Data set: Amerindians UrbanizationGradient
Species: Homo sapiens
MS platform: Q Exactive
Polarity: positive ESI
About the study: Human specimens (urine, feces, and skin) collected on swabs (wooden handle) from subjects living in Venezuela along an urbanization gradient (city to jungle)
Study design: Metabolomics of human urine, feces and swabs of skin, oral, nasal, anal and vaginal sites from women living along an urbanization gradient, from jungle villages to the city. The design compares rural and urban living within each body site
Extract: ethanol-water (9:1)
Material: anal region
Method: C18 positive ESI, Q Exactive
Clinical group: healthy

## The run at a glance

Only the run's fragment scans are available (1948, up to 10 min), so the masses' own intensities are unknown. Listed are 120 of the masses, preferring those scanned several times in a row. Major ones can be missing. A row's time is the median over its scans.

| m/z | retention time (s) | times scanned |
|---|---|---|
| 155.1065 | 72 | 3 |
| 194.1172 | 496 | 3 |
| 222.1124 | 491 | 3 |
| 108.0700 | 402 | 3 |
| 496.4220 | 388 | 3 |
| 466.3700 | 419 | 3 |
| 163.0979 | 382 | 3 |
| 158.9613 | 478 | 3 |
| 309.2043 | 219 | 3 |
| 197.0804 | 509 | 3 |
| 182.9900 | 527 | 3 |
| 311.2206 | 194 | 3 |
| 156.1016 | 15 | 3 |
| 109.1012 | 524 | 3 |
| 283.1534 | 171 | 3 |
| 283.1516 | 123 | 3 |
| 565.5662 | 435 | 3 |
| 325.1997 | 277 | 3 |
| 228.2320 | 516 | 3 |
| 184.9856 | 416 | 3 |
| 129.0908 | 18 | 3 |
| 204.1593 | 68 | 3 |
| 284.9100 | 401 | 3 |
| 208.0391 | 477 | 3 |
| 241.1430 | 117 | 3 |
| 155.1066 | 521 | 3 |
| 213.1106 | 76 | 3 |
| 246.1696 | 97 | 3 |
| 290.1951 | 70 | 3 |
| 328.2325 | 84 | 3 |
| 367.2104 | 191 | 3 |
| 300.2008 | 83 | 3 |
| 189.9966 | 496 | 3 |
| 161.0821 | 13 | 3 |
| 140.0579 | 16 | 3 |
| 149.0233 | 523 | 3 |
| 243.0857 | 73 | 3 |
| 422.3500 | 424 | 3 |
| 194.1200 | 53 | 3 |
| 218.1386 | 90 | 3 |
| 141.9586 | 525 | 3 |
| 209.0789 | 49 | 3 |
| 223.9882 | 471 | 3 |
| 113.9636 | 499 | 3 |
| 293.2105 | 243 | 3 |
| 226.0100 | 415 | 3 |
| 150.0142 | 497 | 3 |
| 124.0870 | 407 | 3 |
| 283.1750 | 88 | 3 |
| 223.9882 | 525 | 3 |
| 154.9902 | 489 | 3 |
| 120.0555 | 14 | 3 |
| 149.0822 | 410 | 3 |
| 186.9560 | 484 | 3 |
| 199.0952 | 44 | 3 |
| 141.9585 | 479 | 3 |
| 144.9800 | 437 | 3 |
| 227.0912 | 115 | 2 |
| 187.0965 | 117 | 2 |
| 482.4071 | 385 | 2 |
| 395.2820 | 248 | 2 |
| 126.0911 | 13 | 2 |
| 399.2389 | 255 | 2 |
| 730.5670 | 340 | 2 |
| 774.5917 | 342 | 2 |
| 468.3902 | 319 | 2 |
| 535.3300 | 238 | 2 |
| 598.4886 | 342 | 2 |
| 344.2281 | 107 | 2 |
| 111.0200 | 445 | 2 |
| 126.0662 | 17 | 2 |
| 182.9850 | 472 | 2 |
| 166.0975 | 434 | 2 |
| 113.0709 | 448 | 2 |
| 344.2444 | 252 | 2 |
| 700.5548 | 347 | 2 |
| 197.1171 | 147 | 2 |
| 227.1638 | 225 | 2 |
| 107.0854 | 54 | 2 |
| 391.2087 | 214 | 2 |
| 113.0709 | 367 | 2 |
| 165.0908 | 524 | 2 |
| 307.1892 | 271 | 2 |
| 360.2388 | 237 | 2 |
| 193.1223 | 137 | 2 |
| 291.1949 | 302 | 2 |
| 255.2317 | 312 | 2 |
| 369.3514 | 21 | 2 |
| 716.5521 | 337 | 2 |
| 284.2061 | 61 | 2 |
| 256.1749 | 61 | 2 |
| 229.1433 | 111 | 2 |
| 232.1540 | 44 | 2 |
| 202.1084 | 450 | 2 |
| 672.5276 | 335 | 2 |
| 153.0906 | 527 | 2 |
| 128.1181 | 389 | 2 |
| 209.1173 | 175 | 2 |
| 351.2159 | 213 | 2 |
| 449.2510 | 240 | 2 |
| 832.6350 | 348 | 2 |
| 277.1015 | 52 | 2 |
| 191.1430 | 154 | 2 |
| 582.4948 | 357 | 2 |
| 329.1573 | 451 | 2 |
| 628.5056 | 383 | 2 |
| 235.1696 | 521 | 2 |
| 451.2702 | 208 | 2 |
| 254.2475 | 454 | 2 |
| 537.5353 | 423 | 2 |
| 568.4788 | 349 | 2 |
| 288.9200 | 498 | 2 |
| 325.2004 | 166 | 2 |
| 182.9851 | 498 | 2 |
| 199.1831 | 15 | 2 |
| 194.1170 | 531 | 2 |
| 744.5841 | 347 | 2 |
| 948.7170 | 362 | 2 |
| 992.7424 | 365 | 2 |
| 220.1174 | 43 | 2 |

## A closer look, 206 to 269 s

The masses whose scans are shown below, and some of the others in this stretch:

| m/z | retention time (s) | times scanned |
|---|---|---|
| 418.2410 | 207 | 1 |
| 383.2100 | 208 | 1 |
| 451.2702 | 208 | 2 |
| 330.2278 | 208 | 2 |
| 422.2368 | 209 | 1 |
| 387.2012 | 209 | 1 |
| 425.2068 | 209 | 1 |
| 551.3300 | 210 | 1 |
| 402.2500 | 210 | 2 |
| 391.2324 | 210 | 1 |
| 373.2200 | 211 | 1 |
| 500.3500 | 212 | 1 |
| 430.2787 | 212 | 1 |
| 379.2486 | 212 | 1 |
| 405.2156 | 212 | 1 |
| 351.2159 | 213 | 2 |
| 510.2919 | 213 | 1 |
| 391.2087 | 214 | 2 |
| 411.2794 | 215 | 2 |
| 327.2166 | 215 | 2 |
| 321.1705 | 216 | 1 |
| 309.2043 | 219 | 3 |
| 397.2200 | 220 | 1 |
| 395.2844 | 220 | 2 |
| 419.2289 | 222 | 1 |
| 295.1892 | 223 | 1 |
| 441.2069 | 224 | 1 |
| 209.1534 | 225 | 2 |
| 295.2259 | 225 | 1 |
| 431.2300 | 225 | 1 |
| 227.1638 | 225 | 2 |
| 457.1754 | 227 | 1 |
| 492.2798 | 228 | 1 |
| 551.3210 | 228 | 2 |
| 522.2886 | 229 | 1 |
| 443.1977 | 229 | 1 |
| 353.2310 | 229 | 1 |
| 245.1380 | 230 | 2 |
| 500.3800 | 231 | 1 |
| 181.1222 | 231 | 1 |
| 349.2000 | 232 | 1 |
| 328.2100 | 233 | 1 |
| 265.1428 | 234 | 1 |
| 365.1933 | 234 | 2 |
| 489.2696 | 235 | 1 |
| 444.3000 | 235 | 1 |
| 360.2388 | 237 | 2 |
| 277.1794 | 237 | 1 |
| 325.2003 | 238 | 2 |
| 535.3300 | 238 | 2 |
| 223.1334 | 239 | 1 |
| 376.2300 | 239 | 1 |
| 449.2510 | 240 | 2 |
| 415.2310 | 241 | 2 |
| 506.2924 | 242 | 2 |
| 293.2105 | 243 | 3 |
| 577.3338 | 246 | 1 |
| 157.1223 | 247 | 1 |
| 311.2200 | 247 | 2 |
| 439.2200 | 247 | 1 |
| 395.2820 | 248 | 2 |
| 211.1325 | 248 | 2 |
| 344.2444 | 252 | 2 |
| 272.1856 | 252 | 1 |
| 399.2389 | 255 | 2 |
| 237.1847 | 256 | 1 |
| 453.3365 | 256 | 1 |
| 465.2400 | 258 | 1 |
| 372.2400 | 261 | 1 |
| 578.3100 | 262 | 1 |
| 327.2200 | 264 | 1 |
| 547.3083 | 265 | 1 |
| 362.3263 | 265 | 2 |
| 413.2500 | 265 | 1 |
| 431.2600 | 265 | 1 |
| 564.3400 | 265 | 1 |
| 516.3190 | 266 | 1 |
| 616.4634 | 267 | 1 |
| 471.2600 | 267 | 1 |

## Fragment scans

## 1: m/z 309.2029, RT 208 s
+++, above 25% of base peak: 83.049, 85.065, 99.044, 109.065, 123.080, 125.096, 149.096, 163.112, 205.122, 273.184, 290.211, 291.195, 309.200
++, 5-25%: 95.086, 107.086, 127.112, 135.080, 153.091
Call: Candidate ion formulas, none certain: C16H30NaO4+ 0.12. By mass alone: 107.086 C8H11+, 95.086 C7H11+, 83.049 C5H7O+.

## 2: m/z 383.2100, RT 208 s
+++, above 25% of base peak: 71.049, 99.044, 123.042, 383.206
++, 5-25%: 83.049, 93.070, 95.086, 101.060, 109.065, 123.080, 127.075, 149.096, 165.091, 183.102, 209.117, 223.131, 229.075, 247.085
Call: Ion formula probably C16H32NO9+. The selected precursor is its M+1 isotope peak.

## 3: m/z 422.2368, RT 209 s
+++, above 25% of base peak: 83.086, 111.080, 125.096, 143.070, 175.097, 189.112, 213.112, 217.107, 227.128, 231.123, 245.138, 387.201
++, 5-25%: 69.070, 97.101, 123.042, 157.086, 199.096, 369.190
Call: Ion formula probably C19H36NO9+.
Peaks:
- 69.070 C5H9+
- 83.086 C6H11+
- 97.101 C7H13+
- 111.080 C7H11O+
- 125.096 C8H13O+
- 143.070 C7H11O3+
- 157.086 C8H13O3+
- 175.097 C8H15O4+
- 189.112 C9H17O4+
- 199.096 C10H15O4+
- 213.112 C11H17O4+
- 217.107 C10H17O5+
- 227.128 C12H19O4+ (C7H17NO5 lost)
- 231.123 C11H19O5+ (C8H17NO4 lost)
- 245.138 C12H21O5+ (C7H15NO4 lost)
- 369.190 C19H29O7+ (2 H2O + NH3 lost)
- 387.201 C19H31O8+ (H2O + NH3 lost)

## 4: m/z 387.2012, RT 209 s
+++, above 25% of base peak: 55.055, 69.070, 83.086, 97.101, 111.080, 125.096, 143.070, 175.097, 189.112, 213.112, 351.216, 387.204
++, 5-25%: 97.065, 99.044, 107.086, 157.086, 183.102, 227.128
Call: Ion C19H31O8+, likely [M+H]+ of C19H30O8; structure open.
Peaks:
- 55.055 C4H7+
- 69.070 C5H9+
- 83.086 C6H11+
- 97.065 C6H9O+
- 97.101 C7H13+
- 99.044 C5H7O2+
- 107.086 C8H11+
- 111.080 C7H11O+
- 125.096 C8H13O+
- 143.070 C7H11O3+
- 157.086 C8H13O3+
- 175.097 C8H15O4+
- 183.102 C10H15O3+
- 189.112 C9H17O4+ (C10H14O4 lost)
- 213.112 C11H17O4+ (C8H14O4 lost)
- 227.128 C12H19O4+ (C7H12O4 lost)
- 387.204 precursor

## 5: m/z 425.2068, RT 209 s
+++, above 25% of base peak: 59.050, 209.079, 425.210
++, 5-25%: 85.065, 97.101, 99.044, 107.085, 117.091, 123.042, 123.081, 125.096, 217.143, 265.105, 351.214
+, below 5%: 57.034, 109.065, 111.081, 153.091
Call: By mass alone: 111.081 C7H11O+, 107.085 C8H11+, 97.101 C7H13+, 59.050 C3H7O+, 57.034 C3H5O+.

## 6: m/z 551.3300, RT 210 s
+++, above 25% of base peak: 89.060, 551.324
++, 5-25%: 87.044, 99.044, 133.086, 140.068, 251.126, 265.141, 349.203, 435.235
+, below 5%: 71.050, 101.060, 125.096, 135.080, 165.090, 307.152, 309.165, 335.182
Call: Candidate ion formulas, none certain: C27H48N2NaO8+ 0.08. By mass alone: 89.060 C4H9O2+, 87.044 C4H7O2+, 71.050 C4H7O+.

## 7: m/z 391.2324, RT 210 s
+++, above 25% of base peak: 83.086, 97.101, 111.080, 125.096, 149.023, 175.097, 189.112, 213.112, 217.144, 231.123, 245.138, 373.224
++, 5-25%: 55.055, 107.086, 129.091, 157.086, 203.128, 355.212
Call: Ion formula probably C19H35O8+.
Peaks:
- 55.055 C4H7+
- 83.086 C6H11+
- 97.101 C7H13+
- 107.086 C8H11+
- 111.080 C7H11O+
- 125.096 C8H13O+
- 129.091 C7H13O2+
- 149.023 C8H5O3+
- 157.086 C8H13O3+
- 175.097 C8H15O4+
- 189.112 C9H17O4+
- 203.128 C10H19O4+ (C9H16O4 lost)
- 213.112 C11H17O4+ (C8H18O4 lost)
- 217.144 C11H21O4+ (C8H14O4 lost)
- 231.123 C11H19O5+ (C8H16O3 lost)
- 245.138 C12H21O5+ (C7H14O3 lost)
- 355.212 C19H31O6+ (2 H2O lost)
- 373.224 C19H33O7+ (H2O lost)

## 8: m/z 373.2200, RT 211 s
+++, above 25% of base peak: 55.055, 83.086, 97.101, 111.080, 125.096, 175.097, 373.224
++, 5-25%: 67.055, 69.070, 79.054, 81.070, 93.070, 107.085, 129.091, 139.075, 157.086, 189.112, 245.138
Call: Ion formula probably C19H33O7+.
Peaks:
- 55.055 C4H7+
- 67.055 C5H7+
- 69.070 C5H9+
- 79.054 C6H7+
- 81.070 C6H9+
- 83.086 C6H11+
- 93.070 C7H9+
- 97.101 C7H13+
- 107.085 C8H11+
- 111.080 C7H11O+
- 125.096 C8H13O+
- 129.091 C7H13O2+
- 139.075 C8H11O2+
- 157.086 C8H13O3+
- 175.097 C8H15O4+ (C11H18O3 lost)
- 189.112 C9H17O4+ (C10H16O3 lost)
- 245.138 C12H21O5+ (C7H12O2 lost)
- 373.224 precursor

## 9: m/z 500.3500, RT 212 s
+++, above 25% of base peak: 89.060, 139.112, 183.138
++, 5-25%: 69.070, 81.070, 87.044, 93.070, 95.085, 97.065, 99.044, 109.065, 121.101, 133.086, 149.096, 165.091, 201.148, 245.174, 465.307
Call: By mass alone: 121.101 C9H13+, 95.085 C7H11+, 93.070 C7H9+, 89.060 C4H9O2+, 87.044 C4H7O2+, 81.070 C6H9+, 69.070 C5H9+.

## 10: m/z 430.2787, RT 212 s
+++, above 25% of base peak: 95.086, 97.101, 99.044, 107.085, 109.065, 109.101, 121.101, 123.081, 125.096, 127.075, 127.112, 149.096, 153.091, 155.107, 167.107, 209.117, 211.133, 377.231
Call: Ion C22H40NO7+, likely [M+NH4]+ of C22H36O7; structure open.
Peaks:
- 95.086 C7H11+
- 97.101 C7H13+
- 99.044 C5H7O2+
- 107.085 C8H11+
- 109.065 C7H9O+
- 109.101 C8H13+
- 121.101 C9H13+
- 125.096 C8H13O+
- 127.075 C7H11O2+
- 127.112 C8H15O+
- 149.096 C10H13O+
- 153.091 C9H13O2+
- 155.107 C9H15O2+
- 167.107 C10H15O2+
- 209.117 C12H17O3+
- 211.133 C12H19O3+
- 377.231 C22H33O5+ (2 H2O + NH3 lost)

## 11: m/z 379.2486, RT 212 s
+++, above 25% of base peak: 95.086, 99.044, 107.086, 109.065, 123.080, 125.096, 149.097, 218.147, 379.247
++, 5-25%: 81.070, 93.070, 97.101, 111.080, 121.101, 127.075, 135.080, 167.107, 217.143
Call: Ion C22H35O5+, likely [M+H]+ of C22H34O5; structure open.
Peaks:
- 81.070 C6H9+
- 93.070 C7H9+
- 95.086 C7H11+
- 97.101 C7H13+
- 99.044 C5H7O2+
- 107.086 C8H11+
- 109.065 C7H9O+
- 111.080 C7H11O+
- 121.101 C9H13+
- 125.096 C8H13O+
- 127.075 C7H11O2+
- 135.080 C9H11O+
- 149.097 C10H13O+
- 167.107 C10H15O2+
- 217.143 C11H21O4+ (C11H14O lost)
- 379.247 precursor

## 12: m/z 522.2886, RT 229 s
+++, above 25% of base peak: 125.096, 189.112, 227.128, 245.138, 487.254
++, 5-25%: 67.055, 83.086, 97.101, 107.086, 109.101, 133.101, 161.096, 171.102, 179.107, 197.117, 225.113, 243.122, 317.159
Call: Ion formula probably C24H44NO11+.
Peaks:
- 67.055 C5H7+
- 83.086 C6H11+
- 97.101 C7H13+
- 107.086 C8H11+
- 109.101 C8H13+
- 125.096 C8H13O+
- 133.101 C10H13+
- 161.096 C11H13O+
- 171.102 C9H15O3+
- 179.107 C11H15O2+
- 189.112 C9H17O4+
- 197.117 C11H17O3+
- 225.113 C12H17O4+
- 227.128 C12H19O4+
- 243.122 C12H19O5+
- 245.138 C12H21O5+
- 317.159 C15H25O7+
- 487.254 C24H39O10+ (H2O + NH3 lost)

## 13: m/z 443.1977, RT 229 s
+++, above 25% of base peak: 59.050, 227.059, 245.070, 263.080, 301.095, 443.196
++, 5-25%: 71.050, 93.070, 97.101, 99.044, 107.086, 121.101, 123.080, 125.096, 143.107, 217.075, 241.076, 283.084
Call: By mass alone: 125.096 C8H13O+, 121.101 C9H13+, 107.086 C8H11+, 97.101 C7H13+, 93.070 C7H9+, 71.050 C4H7O+, 59.050 C3H7O+.

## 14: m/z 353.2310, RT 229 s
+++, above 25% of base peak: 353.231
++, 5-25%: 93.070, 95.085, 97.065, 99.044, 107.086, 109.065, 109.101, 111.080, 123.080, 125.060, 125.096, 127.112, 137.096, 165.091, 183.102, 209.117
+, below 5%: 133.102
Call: Ion formula probably C18H34NaO5+. This scan alone may not settle the call.
Peaks:
- 93.070 C7H9+
- 95.085 C7H11+
- 97.065 C6H9O+
- 99.044 C5H7O2+
- 107.086 C8H11+
- 109.065 C7H9O+
- 109.101 C8H13+
- 111.080 C7H11O+
- 125.060 C7H9O2+
- 125.096 C8H13O+
- 127.112 C8H15O+
- 133.102 C10H13+
- 137.096 C9H13O+
- 165.091 C10H13O2+
- 183.102 C10H15O3+
- 353.231 precursor

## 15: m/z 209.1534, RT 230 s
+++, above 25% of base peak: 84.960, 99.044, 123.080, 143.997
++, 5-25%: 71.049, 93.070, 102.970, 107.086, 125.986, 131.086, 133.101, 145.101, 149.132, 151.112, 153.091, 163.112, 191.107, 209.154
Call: Ion C13H21O2+, likely [M+H]+ of C13H20O2; structure open.
Peaks:
- 71.049 C4H7O+ (C9H14O lost)
- 93.070 C7H9+ (C6H12O2 lost)
- 99.044 C5H7O2+ (C8H14 lost)
- 107.086 C8H11+ (C5H10O2 lost)
- 131.086 C10H11+
- 133.101 C10H13+ (C3H8O2 lost)
- 145.101 C11H13+
- 149.132 C11H17+ (C2H4O2 lost)
- 151.112 C10H15O+ (C3H6O lost)
- 153.091 C9H13O2+ (C4H8 lost)
- 163.112 C11H15O+ (C2H6O lost)
- 209.154 precursor
Structure candidates for C13H20O2 [M+H]+, most likely first:
- 0.10 CC(=O)C=CC12OC1(C)CCCC2(C)C
- 0.06 CC(=O)C=CC1C(C)=CC(O)CC1(C)C
- 0.84 none of these

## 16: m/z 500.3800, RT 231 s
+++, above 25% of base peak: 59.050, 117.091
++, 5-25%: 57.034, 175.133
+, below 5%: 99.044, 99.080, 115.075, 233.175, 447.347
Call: [M+NH4]+ of C24H50O9, probably PPG (8), CC(O)COC(C)COC(C)COC(C)COC(C)COC(C)COC(C)COC(C)CO. Likely class: Organooxygen compounds.
Peaks:
- 57.034 C3H5O+
- 59.050 C3H7O+
- 117.091 C6H13O2+
- 175.133 C9H19O3+
- 233.175 C12H25O4+
Structure candidates for C24H50O9 [M+NH4]+, most likely first:
- 0.72 PPG (8), CC(O)COC(C)COC(C)COC(C)COC(C)COC(C)COC(C)COC(C)CO
- 0.06 CC(O)COC(C)COC(C)COC(C)COCC(C)OCC(C)OCC(C)OCC(C)O
- 0.22 none of these

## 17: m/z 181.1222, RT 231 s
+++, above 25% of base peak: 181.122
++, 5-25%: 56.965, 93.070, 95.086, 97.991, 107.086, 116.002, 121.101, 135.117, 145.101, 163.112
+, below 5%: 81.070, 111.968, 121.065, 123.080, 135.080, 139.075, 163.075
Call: [M+H]+ of C11H16O2; best candidate, uncertain: Dihydroactinidiolide, CC1(C)CCCC2(C)OC(=O)C=C12.
Peaks:
- 81.070 C6H9+ (C5H8O2 lost)
- 93.070 C7H9+ (C4H8O2 lost)
- 95.086 C7H11+ (C4H6O2 lost)
- 107.086 C8H11+ (C3H6O2 lost)
- 121.065 C8H9O+ (C3H8O lost)
- 121.101 C9H13+ (C2H4O2 lost)
- 135.080 C9H11O+ (C2H6O lost)
- 135.117 C10H15+ (CH2O2 lost)
- 139.075 C8H11O2+ (C3H6 lost)
- 145.101 C11H13+ (2 H2O lost)
- 163.112 C11H15O+ (H2O lost)
- 181.122 precursor
Structure candidates for C11H16O2 [M+H]+, most likely first:
- 0.53 Dihydroactinidiolide, CC1(C)CCCC2(C)OC(=O)C=C12
- 0.03 6,6,8-trimethyl-2-oxabicyclo[3.3.1]non-7-en-3-one, CC1=CC(C)(C)C2CC(=O)OC1C2
- 0.03 5-(but-3-en-1-yl)-3-propylfuran-2(5H)-one, C=CCCC1C=C(CCC)C(=O)O1
- 0.41 none of these

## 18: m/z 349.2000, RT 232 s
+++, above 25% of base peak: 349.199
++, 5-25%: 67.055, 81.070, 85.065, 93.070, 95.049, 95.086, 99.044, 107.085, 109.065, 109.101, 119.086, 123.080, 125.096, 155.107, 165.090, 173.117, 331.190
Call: Composition C20H29O5+; not identified further. This scan alone may not settle the call.
Peaks:
- 67.055 C5H7+
- 81.070 C6H9+
- 85.065 C5H9O+
- 93.070 C7H9+
- 95.049 C6H7O+
- 95.086 C7H11+
- 99.044 C5H7O2+
- 107.085 C8H11+
- 109.065 C7H9O+
- 109.101 C8H13+
- 119.086 C9H11+
- 125.096 C8H13O+
- 155.107 C9H15O2+ (C11H14O3 lost)
- 165.090 C10H13O2+ (C10H16O3 lost)
- 173.117 C9H17O3+ (C11H12O2 lost)
- 331.190 C20H27O4+ (H2O lost)
- 349.199 precursor

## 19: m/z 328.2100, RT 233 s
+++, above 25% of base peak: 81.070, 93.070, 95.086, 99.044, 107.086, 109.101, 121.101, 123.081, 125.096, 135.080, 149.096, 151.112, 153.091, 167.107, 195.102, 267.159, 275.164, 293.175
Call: Ion formula probably C17H30NO5+. Another ion of the same compound would help confirm this.
Peaks:
- 81.070 C6H9+
- 93.070 C7H9+
- 95.086 C7H11+
- 99.044 C5H7O2+
- 107.086 C8H11+
- 109.101 C8H13+
- 121.101 C9H13+
- 125.096 C8H13O+
- 135.080 C9H11O+ (C8H19NO4 lost)
- 149.096 C10H13O+ (C7H17NO4 lost)
- 151.112 C10H15O+ (C7H15NO4 lost)
- 153.091 C9H13O2+ (C8H17NO3 lost)
- 167.107 C10H15O2+ (C7H15NO3 lost)
- 195.102 C11H15O3+ (C6H15NO2 lost)
- 267.159 C15H23O4+ (C2H7NO lost)
- 275.164 C17H23O3+ (2 H2O + NH3 lost)
- 293.175 C17H25O4+ (H2O + NH3 lost)

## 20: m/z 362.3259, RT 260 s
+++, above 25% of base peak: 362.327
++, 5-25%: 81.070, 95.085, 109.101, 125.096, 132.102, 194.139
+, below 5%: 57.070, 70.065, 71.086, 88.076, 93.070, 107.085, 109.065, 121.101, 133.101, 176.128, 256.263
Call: Ion C20H44NO4+, likely [M]+ of C20H44NO4; structure open.
Peaks:
- 57.070 C4H9+
- 70.065 C4H8N+
- 71.086 C5H11+
- 81.070 C6H9+
- 88.076 C4H10NO+
- 93.070 C7H9+
- 95.085 C7H11+
- 107.085 C8H11+
- 109.065 C7H9O+
- 109.101 C8H13+
- 121.101 C9H13+
- 125.096 C8H13O+
- 132.102 C6H14NO2+
- 133.101 C10H13+
- 176.128 C8H18NO3+ (C12H26O lost)
- 194.139 C8H20NO4+ (C12H24 lost)
- 256.263 C16H34NO+ (C4H10O3 lost)
- 362.327 precursor

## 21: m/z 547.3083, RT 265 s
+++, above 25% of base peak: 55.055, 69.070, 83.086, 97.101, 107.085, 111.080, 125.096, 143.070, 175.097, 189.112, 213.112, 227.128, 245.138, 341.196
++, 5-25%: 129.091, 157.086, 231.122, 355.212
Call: Ion formula probably C27H47O11+.
Peaks:
- 55.055 C4H7+
- 69.070 C5H9+
- 83.086 C6H11+
- 97.101 C7H13+
- 107.085 C8H11+
- 111.080 C7H11O+
- 125.096 C8H13O+
- 129.091 C7H13O2+
- 143.070 C7H11O3+
- 157.086 C8H13O3+
- 175.097 C8H15O4+
- 189.112 C9H17O4+
- 213.112 C11H17O4+
- 227.128 C12H19O4+
- 231.122 C11H19O5+
- 245.138 C12H21O5+
- 341.196 C18H29O6+
- 355.212 C19H31O6+ (C8H16O5 lost)

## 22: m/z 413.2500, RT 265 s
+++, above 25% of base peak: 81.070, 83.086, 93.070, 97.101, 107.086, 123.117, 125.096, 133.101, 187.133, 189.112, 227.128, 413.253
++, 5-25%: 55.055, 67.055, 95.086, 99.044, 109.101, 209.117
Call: Ion formula probably C22H37O7+.
Peaks:
- 55.055 C4H7+
- 67.055 C5H7+
- 81.070 C6H9+
- 83.086 C6H11+
- 93.070 C7H9+
- 95.086 C7H11+
- 97.101 C7H13+
- 99.044 C5H7O2+
- 107.086 C8H11+
- 109.101 C8H13+
- 123.117 C9H15+
- 125.096 C8H13O+
- 133.101 C10H13+
- 187.133 C10H19O3+
- 189.112 C9H17O4+
- 209.117 C12H17O3+
- 227.128 C12H19O4+ (C10H18O3 lost)
- 413.253 precursor

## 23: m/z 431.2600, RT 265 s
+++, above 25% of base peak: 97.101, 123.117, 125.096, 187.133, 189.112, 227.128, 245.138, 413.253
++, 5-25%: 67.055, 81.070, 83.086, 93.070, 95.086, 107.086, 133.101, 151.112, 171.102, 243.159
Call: By mass alone: 171.102 C9H15O3+, 133.101 C10H13+, 123.117 C9H15+, 107.086 C8H11+, 97.101 C7H13+, 95.086 C7H11+, 93.070 C7H9+, 83.086 C6H11+, 81.070 C6H9+, 67.055 C5H7+.

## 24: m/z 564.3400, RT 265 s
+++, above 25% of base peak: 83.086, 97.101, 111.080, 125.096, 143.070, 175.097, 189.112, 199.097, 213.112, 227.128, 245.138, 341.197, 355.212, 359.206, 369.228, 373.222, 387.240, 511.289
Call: Ion formula probably C27H50NO11+.
Peaks:
- 83.086 C6H11+
- 97.101 C7H13+
- 111.080 C7H11O+
- 125.096 C8H13O+
- 143.070 C7H11O3+
- 175.097 C8H15O4+
- 189.112 C9H17O4+
- 199.097 C10H15O4+
- 213.112 C11H17O4+
- 227.128 C12H19O4+
- 245.138 C12H21O5+
- 341.197 C18H29O6+
- 355.212 C19H31O6+
- 359.206 C18H31O7+
- 369.228 C20H33O6+ (C7H17NO5 lost)
- 373.222 C19H33O7+ (C8H17NO4 lost)
- 387.240 C20H35O7+ (C7H15NO4 lost)
- 511.289 C27H43O9+ (2 H2O + NH3 lost)

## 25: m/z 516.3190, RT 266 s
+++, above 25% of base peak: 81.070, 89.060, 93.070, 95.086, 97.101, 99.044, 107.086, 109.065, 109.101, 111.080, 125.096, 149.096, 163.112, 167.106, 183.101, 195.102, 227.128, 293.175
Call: Ion formula probably C26H46NO9+.
Peaks:
- 81.070 C6H9+
- 89.060 C4H9O2+
- 93.070 C7H9+
- 95.086 C7H11+
- 97.101 C7H13+
- 99.044 C5H7O2+
- 107.086 C8H11+
- 109.065 C7H9O+
- 109.101 C8H13+
- 111.080 C7H11O+
- 125.096 C8H13O+
- 149.096 C10H13O+
- 163.112 C11H15O+
- 167.106 C10H15O2+
- 183.101 C10H15O3+
- 195.102 C11H15O3+
- 227.128 C12H19O4+
- 293.175 C17H25O4+
Structure candidates for C26H42O9 [M+NH4]+, most likely first:
- 0.43 Pseudomonic acid D, CC(=CC(=O)OCCCCC=CCCC(=O)O)CC1OCC(CC2OC2C(C)C(C)O)C(O)C1O
- 0.57 none of these

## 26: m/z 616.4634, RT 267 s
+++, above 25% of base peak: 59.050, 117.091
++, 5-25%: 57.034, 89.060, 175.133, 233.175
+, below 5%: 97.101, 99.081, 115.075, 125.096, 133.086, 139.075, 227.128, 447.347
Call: [M+NH4]+ of C30H62O11, probably PPG (10), CC(O)COC(C)COC(C)COC(C)COC(C)COC(C)COC(C)COC(C)COC(C)COC(C)CO. Likely class: Organooxygen compounds.
Peaks:
- 57.034 C3H5O+
- 59.050 C3H7O+
- 89.060 C4H9O2+ (*COC(C)CO)
- 117.091 C6H13O2+
- 133.086 C6H13O3+
- 175.133 C9H19O3+
- 227.128 C12H19O4+
- 233.175 C12H25O4+
Structure candidates for C30H62O11 [M+NH4]+, most likely first:
- 0.80 PPG (10), CC(O)COC(C)COC(C)COC(C)COC(C)COC(C)COC(C)COC(C)COC(C)COC(C)CO
- 0.06 CC(O)COC(C)COC(C)COC(C)COC(C)COCC(C)OCC(C)OCC(C)OCC(C)OCC(C)O
- 0.14 none of these

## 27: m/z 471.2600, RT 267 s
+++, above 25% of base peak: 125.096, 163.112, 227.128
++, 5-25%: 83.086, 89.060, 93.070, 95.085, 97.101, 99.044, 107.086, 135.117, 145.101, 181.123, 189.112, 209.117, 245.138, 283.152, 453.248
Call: Ion C24H39O9+, likely [M+H]+ of C24H38O9; structure open.
Peaks:
- 83.086 C6H11+
- 89.060 C4H9O2+
- 93.070 C7H9+
- 95.085 C7H11+
- 97.101 C7H13+
- 99.044 C5H7O2+
- 107.086 C8H11+
- 125.096 C8H13O+
- 135.117 C10H15+
- 145.101 C11H13+
- 163.112 C11H15O+
- 181.123 C11H17O2+
- 189.112 C9H17O4+
- 209.117 C12H17O3+
- 227.128 C12H19O4+
- 245.138 C12H21O5+
- 453.248 C24H37O8+ (H2O lost)

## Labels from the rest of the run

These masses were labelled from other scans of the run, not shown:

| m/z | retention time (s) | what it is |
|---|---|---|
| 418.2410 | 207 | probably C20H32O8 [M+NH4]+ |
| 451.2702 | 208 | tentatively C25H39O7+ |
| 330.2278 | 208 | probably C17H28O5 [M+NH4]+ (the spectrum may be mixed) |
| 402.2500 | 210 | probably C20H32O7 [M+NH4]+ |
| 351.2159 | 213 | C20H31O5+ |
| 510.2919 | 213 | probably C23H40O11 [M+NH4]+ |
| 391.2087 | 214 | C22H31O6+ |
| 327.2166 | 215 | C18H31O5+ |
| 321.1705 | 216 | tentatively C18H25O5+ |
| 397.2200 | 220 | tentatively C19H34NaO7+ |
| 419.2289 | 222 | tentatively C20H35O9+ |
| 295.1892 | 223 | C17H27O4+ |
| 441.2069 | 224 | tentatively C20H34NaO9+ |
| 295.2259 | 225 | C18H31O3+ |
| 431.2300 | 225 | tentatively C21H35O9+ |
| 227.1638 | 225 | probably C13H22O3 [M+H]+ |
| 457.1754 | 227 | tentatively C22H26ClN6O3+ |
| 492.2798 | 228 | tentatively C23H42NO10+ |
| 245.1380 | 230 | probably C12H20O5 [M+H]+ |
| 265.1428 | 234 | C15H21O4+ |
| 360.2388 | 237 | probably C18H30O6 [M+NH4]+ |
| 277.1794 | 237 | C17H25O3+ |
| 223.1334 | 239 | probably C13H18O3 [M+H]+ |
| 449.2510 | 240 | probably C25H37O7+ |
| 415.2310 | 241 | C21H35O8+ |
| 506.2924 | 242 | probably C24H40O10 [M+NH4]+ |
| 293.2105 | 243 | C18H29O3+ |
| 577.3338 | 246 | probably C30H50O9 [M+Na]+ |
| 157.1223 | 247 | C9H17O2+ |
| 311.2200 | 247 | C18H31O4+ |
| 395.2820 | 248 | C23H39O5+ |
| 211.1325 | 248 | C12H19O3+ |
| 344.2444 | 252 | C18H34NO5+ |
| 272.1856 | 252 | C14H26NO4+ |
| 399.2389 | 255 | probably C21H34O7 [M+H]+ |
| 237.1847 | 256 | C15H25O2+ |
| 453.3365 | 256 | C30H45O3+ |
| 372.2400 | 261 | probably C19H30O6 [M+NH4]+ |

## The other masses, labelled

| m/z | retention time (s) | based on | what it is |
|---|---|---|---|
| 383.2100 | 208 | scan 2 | perhaps an isotope peak of C16H32NO9+ |
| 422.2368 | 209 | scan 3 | tentatively C19H36NO9+ |
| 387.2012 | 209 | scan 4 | probably C19H30O8 [M+H]+ |
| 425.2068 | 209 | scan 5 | unknown |
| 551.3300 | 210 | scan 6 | unknown |
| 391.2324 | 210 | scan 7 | tentatively C19H35O8+ |
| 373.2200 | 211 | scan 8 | tentatively C19H33O7+ |
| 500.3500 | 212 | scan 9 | unknown |
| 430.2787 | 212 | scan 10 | probably C22H36O7 [M+NH4]+ |
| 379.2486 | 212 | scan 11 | probably C22H34O5 [M+H]+ |
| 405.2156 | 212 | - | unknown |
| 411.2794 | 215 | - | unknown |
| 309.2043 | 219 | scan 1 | unknown |
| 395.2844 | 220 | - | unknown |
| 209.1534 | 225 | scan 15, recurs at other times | probably C13H20O2 [M+H]+ (perhaps background, or a peak's tail) |
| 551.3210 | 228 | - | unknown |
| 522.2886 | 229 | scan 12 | tentatively C24H44NO11+ |
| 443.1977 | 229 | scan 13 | unknown |
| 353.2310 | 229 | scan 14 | tentatively C18H34NaO5+ |
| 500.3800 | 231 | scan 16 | likely PPG (8), C24H50O9 [M+NH4]+, usually a lab contaminant |
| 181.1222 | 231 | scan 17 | tentatively Dihydroactinidiolide, C11H16O2 [M+H]+ |
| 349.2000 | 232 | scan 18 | probably C20H29O5+ |
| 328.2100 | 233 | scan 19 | tentatively C17H30NO5+ |
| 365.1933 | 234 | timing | probably [M+Na]+ of the molecule that gives 360.2388 (C18H30O6) |
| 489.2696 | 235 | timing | probably [2M+H]+ of the molecule that gives 245.1380 (C12H20O5) |
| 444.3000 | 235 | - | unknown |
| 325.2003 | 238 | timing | probably [M+H-H2O]+ of the molecule that gives 360.2388 (C18H30O6) |
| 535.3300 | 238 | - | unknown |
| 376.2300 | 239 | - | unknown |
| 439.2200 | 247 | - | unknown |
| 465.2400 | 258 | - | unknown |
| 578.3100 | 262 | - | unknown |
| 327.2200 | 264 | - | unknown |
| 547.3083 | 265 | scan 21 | tentatively C27H47O11+ |
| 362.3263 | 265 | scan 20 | probably C20H44NO4 [M]+ |
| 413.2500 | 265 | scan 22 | tentatively C22H37O7+ |
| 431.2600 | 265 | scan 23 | unknown |
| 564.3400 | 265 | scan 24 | tentatively C27H50NO11+ |
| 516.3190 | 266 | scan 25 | tentatively C26H46NO9+ |
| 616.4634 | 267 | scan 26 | likely PPG (10), C30H62O11 [M+NH4]+, usually a lab contaminant |
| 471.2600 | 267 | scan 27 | probably C24H38O9 [M+H]+ |

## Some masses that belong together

- At 230 s, 2 masses probably come from one molecule, C12H20O5: 245.1380 [M+H]+ and 489.2696 [2M+H]+.
- At 237 s, 3 masses probably come from one molecule, C18H30O6: 360.2388 [M+NH4]+, 365.1933 [M+Na]+ and 325.2003 [M+H-H2O]+.